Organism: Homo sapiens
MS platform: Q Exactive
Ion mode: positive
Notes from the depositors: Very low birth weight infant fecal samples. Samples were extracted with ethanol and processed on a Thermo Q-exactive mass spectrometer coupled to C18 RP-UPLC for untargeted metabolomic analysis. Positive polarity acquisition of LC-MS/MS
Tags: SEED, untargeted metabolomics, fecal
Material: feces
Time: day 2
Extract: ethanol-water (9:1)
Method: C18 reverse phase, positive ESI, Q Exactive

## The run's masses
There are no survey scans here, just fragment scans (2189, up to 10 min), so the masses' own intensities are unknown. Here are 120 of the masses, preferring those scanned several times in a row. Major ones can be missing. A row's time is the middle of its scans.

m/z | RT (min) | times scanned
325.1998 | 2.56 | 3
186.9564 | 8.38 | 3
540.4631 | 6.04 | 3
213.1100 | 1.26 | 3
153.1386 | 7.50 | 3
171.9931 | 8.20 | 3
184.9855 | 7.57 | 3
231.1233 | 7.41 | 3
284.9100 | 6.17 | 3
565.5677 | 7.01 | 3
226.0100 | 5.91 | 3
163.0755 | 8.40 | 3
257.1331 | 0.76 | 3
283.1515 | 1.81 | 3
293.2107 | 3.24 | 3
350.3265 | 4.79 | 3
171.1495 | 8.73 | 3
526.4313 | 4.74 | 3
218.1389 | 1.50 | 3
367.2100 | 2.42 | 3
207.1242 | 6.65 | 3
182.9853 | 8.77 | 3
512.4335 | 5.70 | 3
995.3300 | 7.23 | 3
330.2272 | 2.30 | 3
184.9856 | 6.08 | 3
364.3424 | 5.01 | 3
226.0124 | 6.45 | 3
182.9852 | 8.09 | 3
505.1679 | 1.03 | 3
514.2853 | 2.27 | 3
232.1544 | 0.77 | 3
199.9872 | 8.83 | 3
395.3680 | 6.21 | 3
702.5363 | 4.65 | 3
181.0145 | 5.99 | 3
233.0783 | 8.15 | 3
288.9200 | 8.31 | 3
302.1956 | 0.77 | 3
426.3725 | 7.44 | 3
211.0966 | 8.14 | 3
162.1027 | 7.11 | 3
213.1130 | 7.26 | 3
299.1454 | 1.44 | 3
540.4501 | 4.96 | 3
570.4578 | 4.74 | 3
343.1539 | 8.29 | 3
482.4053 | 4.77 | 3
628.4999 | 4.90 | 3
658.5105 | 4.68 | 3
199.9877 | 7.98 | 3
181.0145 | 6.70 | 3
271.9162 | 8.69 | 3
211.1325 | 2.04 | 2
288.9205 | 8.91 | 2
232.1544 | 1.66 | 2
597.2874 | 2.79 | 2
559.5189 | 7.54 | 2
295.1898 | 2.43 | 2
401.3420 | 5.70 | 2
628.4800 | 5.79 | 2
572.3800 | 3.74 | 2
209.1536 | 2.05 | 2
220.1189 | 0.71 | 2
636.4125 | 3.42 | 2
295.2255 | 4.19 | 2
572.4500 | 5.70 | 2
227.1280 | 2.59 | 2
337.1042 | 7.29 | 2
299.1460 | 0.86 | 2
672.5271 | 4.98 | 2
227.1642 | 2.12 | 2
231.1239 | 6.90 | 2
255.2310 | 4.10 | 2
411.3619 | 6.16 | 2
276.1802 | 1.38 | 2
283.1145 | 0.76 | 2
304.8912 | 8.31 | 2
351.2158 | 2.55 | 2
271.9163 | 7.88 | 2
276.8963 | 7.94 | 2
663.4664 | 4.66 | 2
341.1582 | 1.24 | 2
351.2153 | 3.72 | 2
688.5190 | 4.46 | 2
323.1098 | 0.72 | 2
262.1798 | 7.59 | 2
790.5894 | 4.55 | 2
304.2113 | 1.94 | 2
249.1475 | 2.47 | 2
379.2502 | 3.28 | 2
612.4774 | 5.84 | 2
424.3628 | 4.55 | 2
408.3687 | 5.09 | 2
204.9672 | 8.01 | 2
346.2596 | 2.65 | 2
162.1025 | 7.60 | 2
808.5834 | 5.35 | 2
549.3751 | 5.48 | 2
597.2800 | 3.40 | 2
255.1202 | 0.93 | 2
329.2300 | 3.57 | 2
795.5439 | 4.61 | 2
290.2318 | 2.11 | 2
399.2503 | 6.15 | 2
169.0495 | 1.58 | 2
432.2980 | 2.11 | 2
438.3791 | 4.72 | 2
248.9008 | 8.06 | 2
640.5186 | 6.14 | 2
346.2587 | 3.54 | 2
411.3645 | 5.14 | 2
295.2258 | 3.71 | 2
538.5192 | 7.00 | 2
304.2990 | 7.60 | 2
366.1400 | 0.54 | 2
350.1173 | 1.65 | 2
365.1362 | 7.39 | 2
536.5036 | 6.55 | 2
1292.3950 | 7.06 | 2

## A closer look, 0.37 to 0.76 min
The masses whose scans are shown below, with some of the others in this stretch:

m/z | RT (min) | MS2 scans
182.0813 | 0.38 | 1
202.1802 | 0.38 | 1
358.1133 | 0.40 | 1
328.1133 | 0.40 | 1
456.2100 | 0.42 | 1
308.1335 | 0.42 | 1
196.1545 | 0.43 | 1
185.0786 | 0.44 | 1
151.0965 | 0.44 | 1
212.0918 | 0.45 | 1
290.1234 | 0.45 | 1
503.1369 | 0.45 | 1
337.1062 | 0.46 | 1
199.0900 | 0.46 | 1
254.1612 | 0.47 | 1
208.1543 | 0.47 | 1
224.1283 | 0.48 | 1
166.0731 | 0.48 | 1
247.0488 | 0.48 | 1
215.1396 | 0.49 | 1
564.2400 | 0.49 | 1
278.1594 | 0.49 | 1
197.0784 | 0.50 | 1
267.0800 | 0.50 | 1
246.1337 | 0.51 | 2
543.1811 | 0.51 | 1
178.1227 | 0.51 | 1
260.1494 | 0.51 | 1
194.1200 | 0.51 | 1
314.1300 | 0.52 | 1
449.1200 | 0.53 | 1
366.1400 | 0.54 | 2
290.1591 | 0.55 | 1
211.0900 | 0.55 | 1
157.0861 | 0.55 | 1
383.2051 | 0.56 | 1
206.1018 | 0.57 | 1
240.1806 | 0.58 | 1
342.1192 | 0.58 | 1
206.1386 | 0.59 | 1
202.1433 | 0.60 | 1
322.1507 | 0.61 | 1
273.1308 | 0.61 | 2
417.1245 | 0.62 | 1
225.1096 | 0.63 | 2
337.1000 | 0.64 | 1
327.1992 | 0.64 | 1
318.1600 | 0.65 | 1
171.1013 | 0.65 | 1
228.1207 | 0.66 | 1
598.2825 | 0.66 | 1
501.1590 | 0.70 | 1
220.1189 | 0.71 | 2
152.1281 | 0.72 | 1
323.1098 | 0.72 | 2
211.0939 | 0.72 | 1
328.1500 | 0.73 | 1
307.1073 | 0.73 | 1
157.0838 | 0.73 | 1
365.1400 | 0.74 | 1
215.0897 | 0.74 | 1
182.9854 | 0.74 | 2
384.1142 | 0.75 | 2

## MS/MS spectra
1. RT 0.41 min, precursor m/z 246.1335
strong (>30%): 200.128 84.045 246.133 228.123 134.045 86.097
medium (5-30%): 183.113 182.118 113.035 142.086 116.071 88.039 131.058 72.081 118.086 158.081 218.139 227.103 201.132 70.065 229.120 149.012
Likely formula C11H19NO5 ([M+H]+, ion C11H20NO5+). (p = 0.89).
Assigned peaks: m/z 246.133 C11H20NO5+ (precursor) | m/z 228.123 C11H18NO4+ | m/z 218.139 C10H20NO4+ | m/z 200.128 C10H18NO3+ | m/z 182.118 C10H16NO2+ | m/z 158.081 C7H12NO3+ | m/z 142.086 C7H12NO2+ | m/z 134.045 C4H8NO4+ | m/z 118.086 C5H12NO2+ | m/z 116.071 C5H10NO2+ | m/z 88.039 C3H6NO2+ | m/z 86.097 C5H12N+ | m/z 84.045 C4H6NO+ | m/z 72.081 C4H10N+ | m/z 70.065 C4H8N+

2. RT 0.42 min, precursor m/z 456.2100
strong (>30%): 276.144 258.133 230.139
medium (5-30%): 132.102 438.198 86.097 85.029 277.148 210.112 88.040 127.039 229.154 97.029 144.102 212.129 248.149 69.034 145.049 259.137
Likely formula C18H33NO12 ([M+H]+, ion C18H34NO12+). (p = 0.97).
Candidates for C18H33NO12 [M+H]+, with the chance of each: CC(C)CC(NCC1(O)OCC(O)C(OC2OC(CO)C(O)C(O)C2O)C1O)C(=O)O, p=0.23 | CC(C)CC(NCC1(O)OC(CO)C(OC2OC(CO)C(O)C(O)C2O)C1O)C(=O)O, p=0.13 | none of these, p=0.64
Assigned peaks: m/z 438.198 C18H32NO11+ | m/z 276.144 C12H22NO6+ | m/z 258.133 C12H20NO5+ | m/z 248.149 C11H22NO5+ | m/z 230.139 C11H20NO4+ | m/z 212.129 C11H18NO3+ | m/z 210.112 C11H16NO3+ | m/z 145.049 C6H9O4+ | m/z 144.102 C7H14NO2+ | m/z 132.102 C6H14NO2+ | m/z 127.039 C6H7O3+ | m/z 97.029 C5H5O2+ | m/z 88.040 C3H6NO2+ | m/z 86.097 C5H12N+ | m/z 85.029 C4H5O2+ | m/z 69.034 C4H5O+

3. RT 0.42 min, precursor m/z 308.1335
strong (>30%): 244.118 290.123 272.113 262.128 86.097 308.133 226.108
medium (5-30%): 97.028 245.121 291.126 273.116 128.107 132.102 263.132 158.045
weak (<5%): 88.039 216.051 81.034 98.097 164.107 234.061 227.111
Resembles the [M+H]+ spectrum of a known compound (CC(C)(C)C(N)C(=O)OCC(=O)C(O)C(O)C(O)CO, m/z 294.1547); the precursor differs by +O -H2. Ion C12H22NO8+, neutral C12H21NO8. The formula is firmer than the structure.
Assigned peaks: m/z 308.133 C12H22NO8+ (precursor) | m/z 290.123 C12H20NO7+ | m/z 272.113 C12H18NO6+ | m/z 262.128 C11H20NO6+ | m/z 244.118 C11H18NO5+ | m/z 226.108 C11H16NO4+ | m/z 164.107 C10H14NO+ | m/z 132.102 C6H14NO2+ | m/z 128.107 C7H14NO+ | m/z 98.097 C6H12N+ | m/z 97.028 C5H5O2+ | m/z 86.097 C5H12N+

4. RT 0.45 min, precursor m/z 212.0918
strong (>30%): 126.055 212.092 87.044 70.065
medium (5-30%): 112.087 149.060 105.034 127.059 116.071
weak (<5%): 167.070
The ion is C10H14NO4+. (p = 0.99). Likely class: Pyridines and derivatives.
Candidates for C10H13NO4 [M+H]+, with the chance of each: 4-(3-hydroxy-2-methyl-4-oxo-1-pyridinyl)butanoic acid, Cc1c(O)c(=O)ccn1CCCC(=O)O, p=0.27 | none of these, p=0.73
Assigned peaks: m/z 212.092 C10H14NO4+ (precursor) | m/z 167.070 C9H11O3+ | m/z 149.060 C9H9O2+ | m/z 126.055 C6H8NO2+ | m/z 116.071 C5H10NO2+ | m/z 105.034 C7H5O+ | m/z 87.044 C4H7O2+ | m/z 70.065 C4H8N+

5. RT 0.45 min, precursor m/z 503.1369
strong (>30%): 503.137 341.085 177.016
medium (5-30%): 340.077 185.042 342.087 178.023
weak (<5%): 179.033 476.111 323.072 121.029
Likely formula C19H28O14 ([M+Na]+, ion C19H28NaO14+). (p = 0.99).
Candidates for C19H28O14 [M+Na]+, with the chance of each: COc1cc(O)cc(OC2OC(CO)C(O)C(O)C2O)c1OC1OC(CO)C(O)C(O)C1O (in silico), p=0.11 | COc1c(OC2OC(CO)C(O)C(O)C2O)ccc(OC2OC(CO)C(O)C(O)C2O)c1O (in silico), p=0.04 | COc1cc(OC2OC(CO)C(O)C(O)C2O)cc(O)c1OC1OC(CO)C(O)C(O)C1O (in silico), p=0.04 | none of these, p=0.81
Assigned peaks: m/z 503.137 C19H28NaO14+ (precursor) | m/z 341.085 C13H18NaO9+ | m/z 340.077 C13H17NaO9+• | m/z 323.072 C13H16NaO8+ | m/z 185.042 C6H10NaO5+ | m/z 179.033 C9H7O4+ | m/z 177.016 C7H6NaO4+ | m/z 121.029 C7H5O2+

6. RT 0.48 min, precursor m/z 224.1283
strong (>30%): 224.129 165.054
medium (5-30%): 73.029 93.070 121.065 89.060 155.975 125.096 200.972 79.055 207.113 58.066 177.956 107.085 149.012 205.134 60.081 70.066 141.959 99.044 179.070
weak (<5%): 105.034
The ion is C12H18NO3+. (p = 0.99).
Assigned peaks: m/z 224.129 C12H18NO3+ (precursor) | m/z 179.070 C10H11O3+ | m/z 165.054 C9H9O3+ | m/z 125.096 C8H13O+ | m/z 121.065 C8H9O+ | m/z 107.085 C8H11+ | m/z 105.034 C7H5O+ | m/z 99.044 C5H7O2+ | m/z 93.070 C7H9+ | m/z 79.055 C6H7+ | m/z 73.029 C3H5O2+ | m/z 70.066 C4H8N+ | m/z 60.081 C3H10N+ | m/z 58.066 C3H8N+

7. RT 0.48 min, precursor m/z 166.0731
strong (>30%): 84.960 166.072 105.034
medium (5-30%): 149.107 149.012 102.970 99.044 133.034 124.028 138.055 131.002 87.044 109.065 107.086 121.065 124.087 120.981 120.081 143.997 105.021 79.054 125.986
The ion is C6H8N5O+. This scan alone may not settle the call. Much of the strong signal is not assigned to this ion.

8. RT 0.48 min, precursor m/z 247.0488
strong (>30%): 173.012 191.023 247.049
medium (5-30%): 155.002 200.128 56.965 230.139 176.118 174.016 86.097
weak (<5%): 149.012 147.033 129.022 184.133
Likely metal adduct ion. (p = 0.51)

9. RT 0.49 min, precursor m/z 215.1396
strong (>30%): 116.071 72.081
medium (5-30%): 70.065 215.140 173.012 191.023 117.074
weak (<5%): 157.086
Tentative: Valylproline (C10H18N2O3, [M+H]+), CC(C)C(N)C(=O)N1CCCC1C(=O)O, or a close isomer.
Assigned peaks: m/z 215.140 C10H19N2O3+ (precursor) | m/z 116.071 C5H10NO2+ | m/z 72.081 C4H10N+ | m/z 70.065 C4H8N+

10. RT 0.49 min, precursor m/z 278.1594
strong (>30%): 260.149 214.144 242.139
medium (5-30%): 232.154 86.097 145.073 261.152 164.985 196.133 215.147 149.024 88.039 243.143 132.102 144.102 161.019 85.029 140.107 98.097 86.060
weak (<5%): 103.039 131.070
Likely formula C12H23NO6 ([M+H]+, ion C12H24NO6+). (p = 0.96).
Assigned peaks: m/z 260.149 C12H22NO5+ | m/z 242.139 C12H20NO4+ | m/z 232.154 C11H22NO4+ | m/z 214.144 C11H20NO3+ | m/z 196.133 C11H18NO2+ | m/z 149.024 C8H5O3+ | m/z 144.102 C7H14NO2+ | m/z 140.107 C8H14NO+ | m/z 132.102 C6H14NO2+ | m/z 131.070 C6H11O3+ | m/z 103.039 C4H7O3+ | m/z 98.097 C6H12N+ | m/z 88.039 C3H6NO2+ | m/z 86.097 C5H12N+ | m/z 86.060 C4H8NO+ | m/z 85.029 C4H5O2+

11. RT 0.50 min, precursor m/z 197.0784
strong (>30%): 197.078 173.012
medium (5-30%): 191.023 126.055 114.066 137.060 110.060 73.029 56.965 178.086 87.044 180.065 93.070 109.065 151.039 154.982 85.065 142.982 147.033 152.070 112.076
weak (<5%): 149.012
Tentative composition C8H14NaO4+. This scan alone may not settle the call.

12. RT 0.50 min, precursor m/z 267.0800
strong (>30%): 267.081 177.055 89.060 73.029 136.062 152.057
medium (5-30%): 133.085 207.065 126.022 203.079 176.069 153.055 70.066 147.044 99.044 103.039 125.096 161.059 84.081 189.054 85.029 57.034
By mass alone: 103.039 C4H7O3+, 89.060 C4H9O2+, 85.029 C4H5O2+, 84.081 C5H10N+, 73.029 C3H5O2+, 70.066 C4H8N+, 57.034 C3H5O+. Ranked ion formulas (unconfirmed): C12H15N2O3S+, score 0.25.

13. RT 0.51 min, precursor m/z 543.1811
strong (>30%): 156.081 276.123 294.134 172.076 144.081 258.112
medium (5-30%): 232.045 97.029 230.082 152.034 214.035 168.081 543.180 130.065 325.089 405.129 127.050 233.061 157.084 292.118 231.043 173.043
By mass alone: 156.081 C11H10N+, 144.081 C10H10N+, 130.065 C9H8N+, 127.050 C5H7N2O2+. Ranked ion formulas (unconfirmed): C23H31N2O13+, score 0.10.

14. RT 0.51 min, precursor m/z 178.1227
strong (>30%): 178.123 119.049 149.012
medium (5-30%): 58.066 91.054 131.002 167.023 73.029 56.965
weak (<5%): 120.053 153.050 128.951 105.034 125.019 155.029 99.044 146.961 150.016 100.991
Tentatively trimethyl(phenacyl)azanium, C[N+](C)(C)CC(=O)c1ccccc1 or a related isomer (C11H16NO, [M]+).

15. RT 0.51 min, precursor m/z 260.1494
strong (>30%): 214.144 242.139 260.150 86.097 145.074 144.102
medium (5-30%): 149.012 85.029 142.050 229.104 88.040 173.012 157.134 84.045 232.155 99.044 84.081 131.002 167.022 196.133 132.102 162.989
Appears at about the same time as scan 10, and together they fit one molecule, C12H23NO6, as [M+H]+ there and [M+H-H2O]+ here. So this ion is probably C12H22NO5+.
Assigned peaks: m/z 260.150 C12H22NO5+ (precursor) | m/z 242.139 C12H20NO4+ | m/z 232.155 C11H22NO4+ | m/z 214.144 C11H20NO3+ | m/z 196.133 C11H18NO2+ | m/z 144.102 C7H14NO2+ | m/z 142.050 C6H8NO3+ | m/z 132.102 C6H14NO2+ | m/z 99.044 C5H7O2+ | m/z 88.040 C3H6NO2+ | m/z 86.097 C5H12N+ | m/z 85.029 C4H5O2+ | m/z 84.081 C5H10N+ | m/z 84.045 C4H6NO+

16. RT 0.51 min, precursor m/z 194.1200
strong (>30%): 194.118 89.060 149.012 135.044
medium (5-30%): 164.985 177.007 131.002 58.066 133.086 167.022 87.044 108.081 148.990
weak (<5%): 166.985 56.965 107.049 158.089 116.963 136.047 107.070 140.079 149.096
Likely formula C11H15NO2 ([M+H]+, ion C11H16NO2+).

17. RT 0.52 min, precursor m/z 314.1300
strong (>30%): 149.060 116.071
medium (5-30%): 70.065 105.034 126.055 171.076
By mass alone: 70.065 C4H8N+.

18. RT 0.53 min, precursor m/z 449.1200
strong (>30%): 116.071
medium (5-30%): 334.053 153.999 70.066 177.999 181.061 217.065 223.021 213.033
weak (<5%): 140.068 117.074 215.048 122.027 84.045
By mass alone: 116.071 C5H10NO2+, 70.066 C4H8N+. Ranked ion formulas (unconfirmed): C21H25N2O5S2+, score 0.15.

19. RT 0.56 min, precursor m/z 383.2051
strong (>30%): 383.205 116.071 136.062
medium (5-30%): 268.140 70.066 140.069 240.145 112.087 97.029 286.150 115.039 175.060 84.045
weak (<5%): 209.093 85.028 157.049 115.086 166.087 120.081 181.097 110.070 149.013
Likely formula C16H26N6O5 ([M+H]+, ion C16H27N6O5+). This scan alone may not settle the call. (p = 0.74).
Candidates for C16H26N6O5 [M+H]+, with the chance of each: N=C(N)NCCCC(NC(=O)C1CCC(=O)N1)C(=O)N1CCCC1C(=O)O (in silico), p=0.11 | none of these, p=0.89
Assigned peaks: m/z 383.205 C16H27N6O5+ (precursor) | m/z 286.150 C11H20N5O4+ | m/z 268.140 C11H18N5O3+ | m/z 240.145 C10H18N5O2+ | m/z 209.093 C10H13N2O3+ | m/z 181.097 C9H13N2O2+ | m/z 166.087 C9H12NO2+ | m/z 157.049 C7H9O4+ | m/z 140.069 C5H8N4O+• | m/z 136.062 C5H6N5+ | m/z 120.081 C8H10N+ | m/z 116.071 C5H10NO2+ | m/z 115.086 C5H11N2O+ | m/z 115.039 C5H7O3+ | m/z 112.087 C5H10N3+ | m/z 110.070 C5H8N3+ | m/z 97.029 C5H5O2+ | m/z 85.028 C4H5O2+ | m/z 84.045 C4H6NO+ | m/z 70.066 C4H8N+

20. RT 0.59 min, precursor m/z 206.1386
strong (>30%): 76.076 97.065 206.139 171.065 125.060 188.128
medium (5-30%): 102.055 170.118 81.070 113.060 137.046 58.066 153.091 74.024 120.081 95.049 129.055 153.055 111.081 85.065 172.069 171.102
[M+H]+ of C9H19NO4; probably Dexpanthenol, CC(C)(CO)C(O)C(=O)NCCCO or a near isomer. (p = 0.74).
Candidates for C9H19NO4 [M+H]+, with the chance of each: Dexpanthenol, CC(C)(CO)C(O)C(=O)NCCCO, p=0.48 | 2,4-dihydroxy-N-(3-hydroxypropyl)-2,3-dimethylbutanamide, CC(CO)C(C)(O)C(=O)NCCCO, p=0.04 | CC(C)(CO)C(O)C(=O)OCCCN (in silico), p=0.03 | none of these, p=0.45
Assigned peaks: m/z 206.139 C9H20NO4+ (precursor) | m/z 188.128 C9H18NO3+ | m/z 171.102 C9H15O3+ | m/z 170.118 C9H16NO2+ | m/z 153.091 C9H13O2+ | m/z 129.055 C6H9O3+ | m/z 125.060 C7H9O2+ | m/z 120.081 C8H10N+ | m/z 113.060 C6H9O2+ | m/z 111.081 C7H11O+ | m/z 102.055 C4H8NO2+ | m/z 97.065 C6H9O+ | m/z 95.049 C6H7O+ | m/z 85.065 C5H9O+ | m/z 81.070 C6H9+ | m/z 76.076 C3H10NO+ | m/z 74.024 C2H4NO2+ | m/z 58.066 C3H8N+

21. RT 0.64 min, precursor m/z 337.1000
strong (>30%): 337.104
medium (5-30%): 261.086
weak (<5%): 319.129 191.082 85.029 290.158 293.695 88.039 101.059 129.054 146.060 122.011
By mass alone: 88.039 C3H6NO2+, 85.029 C4H5O2+.

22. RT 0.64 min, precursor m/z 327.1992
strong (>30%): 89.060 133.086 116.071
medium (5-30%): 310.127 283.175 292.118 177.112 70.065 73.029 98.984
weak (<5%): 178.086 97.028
By mass alone: 116.071 C5H10NO2+, 89.060 C4H9O2+, 73.029 C3H5O2+, 70.065 C4H8N+.

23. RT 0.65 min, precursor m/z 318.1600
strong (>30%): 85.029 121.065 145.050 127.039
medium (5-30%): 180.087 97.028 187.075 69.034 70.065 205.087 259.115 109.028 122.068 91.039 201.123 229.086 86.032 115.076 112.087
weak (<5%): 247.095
By mass alone: 91.039 C3H7O3+, 85.029 C4H5O2+, 70.065 C4H8N+, 69.034 C4H5O+.

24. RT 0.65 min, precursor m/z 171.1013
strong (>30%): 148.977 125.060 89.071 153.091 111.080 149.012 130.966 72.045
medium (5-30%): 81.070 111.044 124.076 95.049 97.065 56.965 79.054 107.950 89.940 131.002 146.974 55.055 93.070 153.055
Likely formula C9H14O3 ([M+H]+, ion C9H15O3+).

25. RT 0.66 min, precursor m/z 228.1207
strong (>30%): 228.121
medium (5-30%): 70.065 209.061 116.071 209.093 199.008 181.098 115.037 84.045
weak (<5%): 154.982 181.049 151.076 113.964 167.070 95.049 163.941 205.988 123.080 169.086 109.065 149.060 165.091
Comes out with scan 20, and the two masses fit one molecule, C9H19NO4, as [M+H]+ there and [M+Na]+ here. So this ion is probably C9H19NNaO4+.
Assigned peaks: m/z 228.121 C9H19NNaO4+ (precursor) | m/z 169.086 C9H13O3+ | m/z 151.076 C9H11O2+ | m/z 123.080 C8H11O+ | m/z 116.071 C5H10NO2+ | m/z 115.037 C3H8NaO3+ | m/z 109.065 C7H9O+ | m/z 95.049 C6H7O+ | m/z 84.045 C4H6NO+ | m/z 70.065 C4H8N+

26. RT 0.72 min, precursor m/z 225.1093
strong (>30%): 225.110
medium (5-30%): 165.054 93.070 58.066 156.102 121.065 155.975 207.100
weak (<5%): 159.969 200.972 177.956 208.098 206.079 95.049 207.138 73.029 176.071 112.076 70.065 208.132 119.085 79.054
Precursor loses H2O to 207.100. By mass alone: 73.029 C3H5O2+, 58.066 C3H8N+.

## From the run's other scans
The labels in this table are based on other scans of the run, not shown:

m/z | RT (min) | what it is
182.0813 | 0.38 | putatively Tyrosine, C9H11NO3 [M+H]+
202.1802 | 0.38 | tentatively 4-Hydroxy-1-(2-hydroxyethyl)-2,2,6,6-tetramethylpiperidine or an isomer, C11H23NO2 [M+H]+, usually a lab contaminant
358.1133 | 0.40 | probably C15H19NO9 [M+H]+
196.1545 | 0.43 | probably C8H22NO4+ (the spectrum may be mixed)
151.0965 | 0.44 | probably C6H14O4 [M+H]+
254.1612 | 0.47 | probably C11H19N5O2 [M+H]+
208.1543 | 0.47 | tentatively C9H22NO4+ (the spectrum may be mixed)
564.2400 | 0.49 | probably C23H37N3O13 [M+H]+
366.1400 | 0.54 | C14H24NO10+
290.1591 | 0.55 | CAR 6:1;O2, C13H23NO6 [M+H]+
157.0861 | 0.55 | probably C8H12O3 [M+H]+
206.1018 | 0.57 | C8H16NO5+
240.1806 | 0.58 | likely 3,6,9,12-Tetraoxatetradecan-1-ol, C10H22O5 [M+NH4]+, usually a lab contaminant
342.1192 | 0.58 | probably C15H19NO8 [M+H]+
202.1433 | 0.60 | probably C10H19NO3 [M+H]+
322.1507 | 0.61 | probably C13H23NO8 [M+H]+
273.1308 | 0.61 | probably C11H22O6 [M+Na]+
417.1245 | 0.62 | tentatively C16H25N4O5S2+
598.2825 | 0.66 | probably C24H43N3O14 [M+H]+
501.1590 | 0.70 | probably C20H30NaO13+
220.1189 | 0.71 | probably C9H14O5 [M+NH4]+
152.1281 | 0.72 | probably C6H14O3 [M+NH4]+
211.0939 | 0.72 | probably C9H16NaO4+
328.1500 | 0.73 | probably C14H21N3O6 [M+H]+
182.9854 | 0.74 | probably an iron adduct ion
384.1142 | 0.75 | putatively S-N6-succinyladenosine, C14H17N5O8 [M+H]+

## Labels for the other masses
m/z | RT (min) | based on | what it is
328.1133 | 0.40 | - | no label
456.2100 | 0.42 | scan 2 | probably C18H33NO12 [M+H]+
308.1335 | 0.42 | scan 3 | probably C12H21NO8 [M+H]+
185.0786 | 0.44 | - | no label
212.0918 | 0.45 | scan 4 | C10H14NO4+
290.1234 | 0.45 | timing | probably [M+H-H2O]+ of the molecule that gives 308.1335 (C12H21NO8)
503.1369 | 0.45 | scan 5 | probably C19H28O14 [M+Na]+
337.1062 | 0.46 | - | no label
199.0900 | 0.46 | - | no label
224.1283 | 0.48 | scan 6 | C12H18NO3+
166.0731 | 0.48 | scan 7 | probably C6H8N5O+ (the spectrum may be mixed)
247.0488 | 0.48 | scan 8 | probably a metal adduct ion
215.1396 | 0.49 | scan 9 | tentatively Valylproline or an isomer, C10H18N2O3 [M+H]+
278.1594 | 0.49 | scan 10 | probably C12H23NO6 [M+H]+
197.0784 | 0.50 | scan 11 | tentatively C8H14NaO4+
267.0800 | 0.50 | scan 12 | no label
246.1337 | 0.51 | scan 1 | probably C11H19NO5 [M+H]+
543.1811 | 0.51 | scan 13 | no label
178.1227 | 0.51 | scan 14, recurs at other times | tentatively trimethyl(phenacyl)azanium or an isomer, C11H16NO [M]+ (perhaps background, or a peak's tail)
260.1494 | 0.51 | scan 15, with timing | probably [M+H-H2O]+ of the molecule that gives 278.1594 (C12H23NO6)
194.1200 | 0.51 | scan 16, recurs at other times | probably C11H15NO2 [M+H]+ (perhaps background, or a peak's tail)
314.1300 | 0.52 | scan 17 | no label
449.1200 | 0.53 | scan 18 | no label
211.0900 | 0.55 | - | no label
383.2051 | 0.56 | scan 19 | probably C16H26N6O5 [M+H]+
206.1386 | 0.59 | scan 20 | likely Dexpanthenol or an isomer, C9H19NO4 [M+H]+
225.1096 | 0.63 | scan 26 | no label
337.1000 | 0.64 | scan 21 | no label
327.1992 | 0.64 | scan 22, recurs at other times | no label (perhaps background, or a peak's tail)
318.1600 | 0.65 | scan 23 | no label
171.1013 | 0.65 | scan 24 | probably C9H14O3 [M+H]+
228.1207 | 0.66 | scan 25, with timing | probably [M+Na]+ of the molecule that gives 206.1386 (likely Dexpanthenol or an isomer)
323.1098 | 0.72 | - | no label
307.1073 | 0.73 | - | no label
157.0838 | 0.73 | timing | probably [M+Na]+ of the molecule that gives 152.1281 (C6H14O3)
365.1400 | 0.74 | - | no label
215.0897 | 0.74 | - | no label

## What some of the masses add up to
- At 0.42 min, 2 masses probably come from one molecule, C12H21NO8: 308.1335 [M+H]+ and 290.1234 [M+H-H2O]+.
- At 0.49 min, 2 masses probably come from one molecule, C12H23NO6: 278.1594 [M+H]+ and 260.1494 [M+H-H2O]+.
- At 0.59 min, 2 masses probably come from one molecule, likely Dexpanthenol or an isomer (C9H19NO4): 206.1386 [M+H]+ and 228.1207 [M+Na]+.
- At 0.72 min, 2 masses probably come from one molecule, C6H14O3: 152.1281 [M+NH4]+ and 157.0838 [M+Na]+.